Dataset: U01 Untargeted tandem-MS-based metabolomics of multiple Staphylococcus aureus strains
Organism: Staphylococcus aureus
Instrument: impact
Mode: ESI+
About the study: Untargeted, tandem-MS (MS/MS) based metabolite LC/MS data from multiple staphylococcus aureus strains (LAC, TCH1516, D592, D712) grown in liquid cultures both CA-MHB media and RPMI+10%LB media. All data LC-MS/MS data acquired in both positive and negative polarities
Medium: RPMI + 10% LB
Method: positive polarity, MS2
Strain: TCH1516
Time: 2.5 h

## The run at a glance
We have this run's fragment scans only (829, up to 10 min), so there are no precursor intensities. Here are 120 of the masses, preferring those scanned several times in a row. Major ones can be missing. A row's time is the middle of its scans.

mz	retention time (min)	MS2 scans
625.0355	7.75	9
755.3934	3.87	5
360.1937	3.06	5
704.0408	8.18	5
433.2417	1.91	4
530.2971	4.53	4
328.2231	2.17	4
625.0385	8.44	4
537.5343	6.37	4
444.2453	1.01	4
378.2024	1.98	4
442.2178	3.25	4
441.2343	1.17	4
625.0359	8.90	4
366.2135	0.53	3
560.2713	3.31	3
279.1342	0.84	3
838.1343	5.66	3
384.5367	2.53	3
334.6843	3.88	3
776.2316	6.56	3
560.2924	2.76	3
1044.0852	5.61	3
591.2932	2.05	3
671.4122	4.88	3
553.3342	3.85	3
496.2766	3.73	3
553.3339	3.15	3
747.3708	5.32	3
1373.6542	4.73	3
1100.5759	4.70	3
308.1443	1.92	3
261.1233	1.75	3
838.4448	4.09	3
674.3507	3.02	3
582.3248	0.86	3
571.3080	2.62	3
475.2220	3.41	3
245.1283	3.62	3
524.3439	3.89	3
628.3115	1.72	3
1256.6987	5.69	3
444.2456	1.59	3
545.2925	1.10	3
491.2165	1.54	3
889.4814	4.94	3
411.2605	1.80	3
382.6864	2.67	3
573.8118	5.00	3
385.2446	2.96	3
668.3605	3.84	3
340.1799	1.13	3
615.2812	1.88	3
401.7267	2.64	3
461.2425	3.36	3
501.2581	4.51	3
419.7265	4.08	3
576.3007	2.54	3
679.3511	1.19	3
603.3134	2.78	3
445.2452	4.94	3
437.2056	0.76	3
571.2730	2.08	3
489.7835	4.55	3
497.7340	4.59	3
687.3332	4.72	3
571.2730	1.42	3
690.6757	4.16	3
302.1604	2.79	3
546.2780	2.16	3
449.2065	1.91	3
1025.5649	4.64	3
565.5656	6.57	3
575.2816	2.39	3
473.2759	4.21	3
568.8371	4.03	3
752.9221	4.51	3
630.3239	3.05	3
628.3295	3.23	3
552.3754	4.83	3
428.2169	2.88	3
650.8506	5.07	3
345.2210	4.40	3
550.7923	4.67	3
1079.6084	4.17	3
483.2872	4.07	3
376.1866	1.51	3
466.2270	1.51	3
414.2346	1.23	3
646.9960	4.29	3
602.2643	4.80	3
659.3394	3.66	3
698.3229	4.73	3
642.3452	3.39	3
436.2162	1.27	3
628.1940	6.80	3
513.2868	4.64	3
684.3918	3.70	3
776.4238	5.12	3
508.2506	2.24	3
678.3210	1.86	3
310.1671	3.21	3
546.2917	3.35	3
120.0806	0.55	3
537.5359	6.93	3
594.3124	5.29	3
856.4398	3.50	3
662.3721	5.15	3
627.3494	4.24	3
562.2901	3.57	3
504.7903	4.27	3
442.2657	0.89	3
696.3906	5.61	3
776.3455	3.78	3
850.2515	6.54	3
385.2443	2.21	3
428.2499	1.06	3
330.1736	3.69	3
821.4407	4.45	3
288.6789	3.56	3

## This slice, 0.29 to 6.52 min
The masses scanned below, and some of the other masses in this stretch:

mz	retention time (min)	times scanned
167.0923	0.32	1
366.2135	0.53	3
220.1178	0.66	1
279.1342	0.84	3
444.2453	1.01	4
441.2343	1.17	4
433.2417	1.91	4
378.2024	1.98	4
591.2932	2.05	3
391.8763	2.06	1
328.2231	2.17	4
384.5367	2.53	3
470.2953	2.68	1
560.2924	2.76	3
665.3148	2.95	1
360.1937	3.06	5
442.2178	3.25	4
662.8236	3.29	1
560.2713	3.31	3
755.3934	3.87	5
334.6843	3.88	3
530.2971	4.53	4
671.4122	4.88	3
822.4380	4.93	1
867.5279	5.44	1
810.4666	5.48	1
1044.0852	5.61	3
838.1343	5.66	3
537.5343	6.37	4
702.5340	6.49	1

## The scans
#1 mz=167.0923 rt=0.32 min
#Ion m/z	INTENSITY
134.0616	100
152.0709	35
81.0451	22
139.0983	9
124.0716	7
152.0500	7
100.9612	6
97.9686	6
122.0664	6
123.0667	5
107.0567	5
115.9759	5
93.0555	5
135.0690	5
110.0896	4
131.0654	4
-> Best ion formula, uncertain: C7H11N4O+. This scan alone may not settle the call. Much of the strong signal is not assigned to this ion.

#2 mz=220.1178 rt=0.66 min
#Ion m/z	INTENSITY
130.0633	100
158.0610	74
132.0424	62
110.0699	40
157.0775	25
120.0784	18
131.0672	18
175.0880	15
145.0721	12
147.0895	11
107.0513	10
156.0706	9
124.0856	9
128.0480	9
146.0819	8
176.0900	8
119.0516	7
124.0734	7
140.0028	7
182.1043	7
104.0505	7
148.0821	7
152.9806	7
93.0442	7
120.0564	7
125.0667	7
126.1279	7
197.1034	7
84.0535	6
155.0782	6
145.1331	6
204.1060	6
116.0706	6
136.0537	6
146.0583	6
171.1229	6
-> [M+H]+ of C9H17NO5, probably pantothenic acid, CC(C)(CO)C(O)C(=O)NCCC(=O)O. This scan alone may not settle the call. Confidence 0.75.
Peak assignments:
m/z 176.0900 C7H14NO4+ (C2H4O lost)
m/z 146.0819 C6H12NO3+ (piece *NC(=O)C(O)C(C)(C)CO)
m/z 116.0706 C5H10NO2+ (C4H8O3 lost)
m/z 104.0505 C7H6N+
Chance of each structure for C9H17NO5 [M+H]+:
pantothenic acid, CC(C)(CO)C(O)C(=O)NCCC(=O)O: 0.75
3-[(2,4-dihydroxy-4-methylpentanoyl)amino]propanoic acid, CC(C)(O)CC(O)C(=O)NCCC(=O)O: 0.03
other: 0.22

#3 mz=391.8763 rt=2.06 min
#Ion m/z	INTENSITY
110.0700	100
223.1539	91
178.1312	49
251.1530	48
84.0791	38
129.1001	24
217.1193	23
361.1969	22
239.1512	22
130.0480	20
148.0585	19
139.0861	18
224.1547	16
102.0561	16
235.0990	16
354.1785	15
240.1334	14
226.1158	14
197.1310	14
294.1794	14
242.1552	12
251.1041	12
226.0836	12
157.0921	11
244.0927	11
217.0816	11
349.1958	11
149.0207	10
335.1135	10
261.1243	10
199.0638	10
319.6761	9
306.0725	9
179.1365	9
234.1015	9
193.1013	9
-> Low-mass fragments fit 102.0561 C4H8NO2+.

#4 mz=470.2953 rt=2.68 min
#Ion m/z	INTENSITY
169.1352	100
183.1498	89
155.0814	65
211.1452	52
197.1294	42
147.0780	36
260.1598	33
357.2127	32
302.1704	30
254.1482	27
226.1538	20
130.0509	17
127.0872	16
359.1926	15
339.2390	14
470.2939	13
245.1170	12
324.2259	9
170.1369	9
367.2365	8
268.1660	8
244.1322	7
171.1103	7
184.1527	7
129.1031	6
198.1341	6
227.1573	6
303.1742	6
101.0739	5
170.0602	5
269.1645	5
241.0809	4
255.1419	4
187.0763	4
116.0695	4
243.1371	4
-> Likely formula C22H39N5O6 ([M+H]+, ion C22H40N5O6+). Confidence 0.95. Class: Polypeptides.
Peak assignments:
m/z 470.2939 precursor
m/z 359.1926 C15H27N4O6+ (C7H13N lost)
m/z 357.2127 C16H29N4O5+ (C6H11NO lost)
m/z 339.2390 C17H31N4O3+ (C5H9NO3 lost)
m/z 302.1704 C13H24N3O5+ (C9H16N2O lost)
m/z 268.1660 C13H22N3O3+
m/z 260.1598 C11H22N3O4+
m/z 254.1482 C12H20N3O3+
m/z 245.1170 C15H17O3+
m/z 244.1322 C15H18NO2+
m/z 241.0809 C10H13N2O5+
m/z 226.1538 C11H20N3O2+
m/z 211.1452 C11H19N2O2+
m/z 197.1294 C10H17N2O2+
m/z 187.0763 C12H11O2+
m/z 183.1498 C10H19N2O+
m/z 170.0602 C11H8NO+
m/z 155.0814 C7H11N2O2+
m/z 130.0509 C5H8NO3+
m/z 129.1031 C6H13N2O+
m/z 127.0872 C6H11N2O+

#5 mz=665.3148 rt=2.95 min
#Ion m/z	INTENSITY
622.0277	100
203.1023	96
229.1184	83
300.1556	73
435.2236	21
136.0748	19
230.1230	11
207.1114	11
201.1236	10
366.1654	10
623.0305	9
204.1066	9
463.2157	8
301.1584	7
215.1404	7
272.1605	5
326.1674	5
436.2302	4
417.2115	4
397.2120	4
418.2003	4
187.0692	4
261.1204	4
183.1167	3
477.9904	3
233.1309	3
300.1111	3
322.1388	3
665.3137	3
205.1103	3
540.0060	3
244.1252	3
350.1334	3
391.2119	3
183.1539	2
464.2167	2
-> Likely formula C30H44N6O11 ([M+H]+, ion C30H45N6O11+). Confidence 0.98.
Peak assignments:
m/z 665.3137 precursor
m/z 366.1654 C17H24N3O6+
m/z 300.1556 C13H22N3O5+
m/z 272.1605 C12H22N3O4+
m/z 215.1404 C10H19N2O3+
m/z 201.1236 C9H17N2O3+
m/z 136.0748 C8H10NO+

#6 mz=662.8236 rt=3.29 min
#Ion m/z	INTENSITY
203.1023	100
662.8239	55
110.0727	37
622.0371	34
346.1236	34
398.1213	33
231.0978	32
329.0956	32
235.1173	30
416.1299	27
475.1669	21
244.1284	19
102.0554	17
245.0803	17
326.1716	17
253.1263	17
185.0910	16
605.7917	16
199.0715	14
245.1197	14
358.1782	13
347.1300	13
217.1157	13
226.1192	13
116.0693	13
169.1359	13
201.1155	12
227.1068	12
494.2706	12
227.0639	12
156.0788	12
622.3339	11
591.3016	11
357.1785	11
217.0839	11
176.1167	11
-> Low-mass fragments fit 116.0693 C5H10NO2+, 102.0554 C4H8NO2+.

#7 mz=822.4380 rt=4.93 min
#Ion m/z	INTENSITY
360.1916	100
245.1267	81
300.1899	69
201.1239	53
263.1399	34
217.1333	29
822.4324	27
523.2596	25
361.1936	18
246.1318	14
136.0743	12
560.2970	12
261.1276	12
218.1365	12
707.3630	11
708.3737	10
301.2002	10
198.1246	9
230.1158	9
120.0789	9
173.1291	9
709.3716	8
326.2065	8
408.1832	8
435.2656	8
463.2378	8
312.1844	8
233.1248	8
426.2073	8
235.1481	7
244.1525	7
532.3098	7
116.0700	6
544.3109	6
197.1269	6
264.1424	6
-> Likely formula C42H59N7O10 ([M+H]+, ion C42H60N7O10+). Confidence 0.85.
Peak assignments:
m/z 822.4324 precursor
m/z 707.3630 C38H51N4O9+ (C4H9N3O lost)
m/z 523.2596 C33H35N2O4+
m/z 263.1399 C14H19N2O3+
m/z 261.1276 C19H17O+
m/z 235.1481 C18H19+
m/z 233.1248 C8H17N4O4+
m/z 217.1333 C13H17N2O+
m/z 201.1239 C9H17N2O3+
m/z 198.1246 C9H16N3O2+
m/z 173.1291 C8H17N2O2+
m/z 116.0700 C5H10NO2+
Chance of each structure for C42H59N7O10 [M+H]+:
CC(C)CC(NC(=O)C(N)CO)C(=O)NC(C(=O)NC(Cc1ccc(O)cc1)C(=O)N1CCCC1C(=O)NC(Cc1ccccc1)C(=O)N1CCCC1C(=O)O)C(C)C (in silico): 0.11
CCC(C)C(NC(=O)C(N)CO)C(=O)NC(C(=O)NC(Cc1ccc(O)cc1)C(=O)N1CCCC1C(=O)NC(Cc1ccccc1)C(=O)N1CCCC1C(=O)O)C(C)C (in silico): 0.04
other: 0.85

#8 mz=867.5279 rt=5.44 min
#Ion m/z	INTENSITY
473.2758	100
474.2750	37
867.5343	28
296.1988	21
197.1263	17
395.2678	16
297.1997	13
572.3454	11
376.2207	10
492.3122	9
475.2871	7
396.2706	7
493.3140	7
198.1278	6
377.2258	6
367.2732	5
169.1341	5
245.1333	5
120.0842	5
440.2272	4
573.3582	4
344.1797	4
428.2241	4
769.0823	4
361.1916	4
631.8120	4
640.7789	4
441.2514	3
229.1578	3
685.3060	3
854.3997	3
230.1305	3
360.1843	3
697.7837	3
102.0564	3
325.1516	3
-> Likely formula C45H70N8O9 ([M+H]+, ion C45H71N8O9+). Confidence 0.77.
Peak assignments:
m/z 867.5343 precursor
m/z 169.1341 C9H17N2O+

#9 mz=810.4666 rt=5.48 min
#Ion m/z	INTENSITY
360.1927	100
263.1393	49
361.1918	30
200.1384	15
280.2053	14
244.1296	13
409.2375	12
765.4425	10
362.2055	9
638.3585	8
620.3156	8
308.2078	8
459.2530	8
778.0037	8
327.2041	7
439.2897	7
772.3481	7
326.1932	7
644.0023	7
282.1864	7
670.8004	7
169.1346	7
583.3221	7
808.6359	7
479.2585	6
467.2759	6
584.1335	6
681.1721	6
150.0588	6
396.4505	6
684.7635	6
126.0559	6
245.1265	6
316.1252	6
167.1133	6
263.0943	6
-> Low-mass fragments fit 169.1346 C9H17N2O+, 126.0559 C6H8NO2+.

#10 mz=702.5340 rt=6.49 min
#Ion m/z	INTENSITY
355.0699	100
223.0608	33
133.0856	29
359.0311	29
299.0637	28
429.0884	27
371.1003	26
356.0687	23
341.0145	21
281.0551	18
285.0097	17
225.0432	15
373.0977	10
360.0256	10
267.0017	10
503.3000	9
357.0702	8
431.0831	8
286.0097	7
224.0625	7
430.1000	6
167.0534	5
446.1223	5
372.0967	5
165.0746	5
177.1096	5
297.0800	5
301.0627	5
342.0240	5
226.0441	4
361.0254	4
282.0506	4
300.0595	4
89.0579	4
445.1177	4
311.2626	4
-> Reads as siloxane background ion. Confidence 0.95.

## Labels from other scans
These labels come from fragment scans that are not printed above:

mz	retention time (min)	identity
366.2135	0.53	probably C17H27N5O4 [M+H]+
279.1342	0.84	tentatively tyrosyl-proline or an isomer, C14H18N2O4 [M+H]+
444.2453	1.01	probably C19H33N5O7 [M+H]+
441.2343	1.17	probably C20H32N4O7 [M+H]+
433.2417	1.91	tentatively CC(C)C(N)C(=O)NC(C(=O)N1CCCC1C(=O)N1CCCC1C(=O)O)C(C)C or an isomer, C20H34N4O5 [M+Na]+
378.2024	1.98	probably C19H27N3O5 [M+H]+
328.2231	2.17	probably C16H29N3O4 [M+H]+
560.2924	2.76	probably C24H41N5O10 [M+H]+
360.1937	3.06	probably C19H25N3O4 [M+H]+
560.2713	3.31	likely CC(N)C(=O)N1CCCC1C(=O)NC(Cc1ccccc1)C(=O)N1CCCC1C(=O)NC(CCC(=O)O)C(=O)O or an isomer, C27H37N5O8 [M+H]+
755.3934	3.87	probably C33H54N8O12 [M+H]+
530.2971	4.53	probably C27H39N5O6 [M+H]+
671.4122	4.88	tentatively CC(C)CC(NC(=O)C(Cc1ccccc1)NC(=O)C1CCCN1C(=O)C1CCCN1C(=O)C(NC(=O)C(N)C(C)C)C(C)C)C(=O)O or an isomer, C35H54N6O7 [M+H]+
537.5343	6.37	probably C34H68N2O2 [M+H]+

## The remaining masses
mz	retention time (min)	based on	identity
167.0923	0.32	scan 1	tentatively C7H11N4O+ (the spectrum may be mixed)
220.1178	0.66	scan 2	likely pantothenic acid, C9H17NO5 [M+H]+
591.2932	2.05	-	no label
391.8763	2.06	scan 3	no label
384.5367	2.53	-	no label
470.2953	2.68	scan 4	probably C22H39N5O6 [M+H]+
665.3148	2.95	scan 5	probably C30H44N6O11 [M+H]+
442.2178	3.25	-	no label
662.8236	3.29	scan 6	no label
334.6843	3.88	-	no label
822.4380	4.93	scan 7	probably C42H59N7O10 [M+H]+
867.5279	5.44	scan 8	probably C45H70N8O9 [M+H]+
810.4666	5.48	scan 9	no label
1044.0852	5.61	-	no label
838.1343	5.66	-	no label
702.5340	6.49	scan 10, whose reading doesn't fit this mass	no label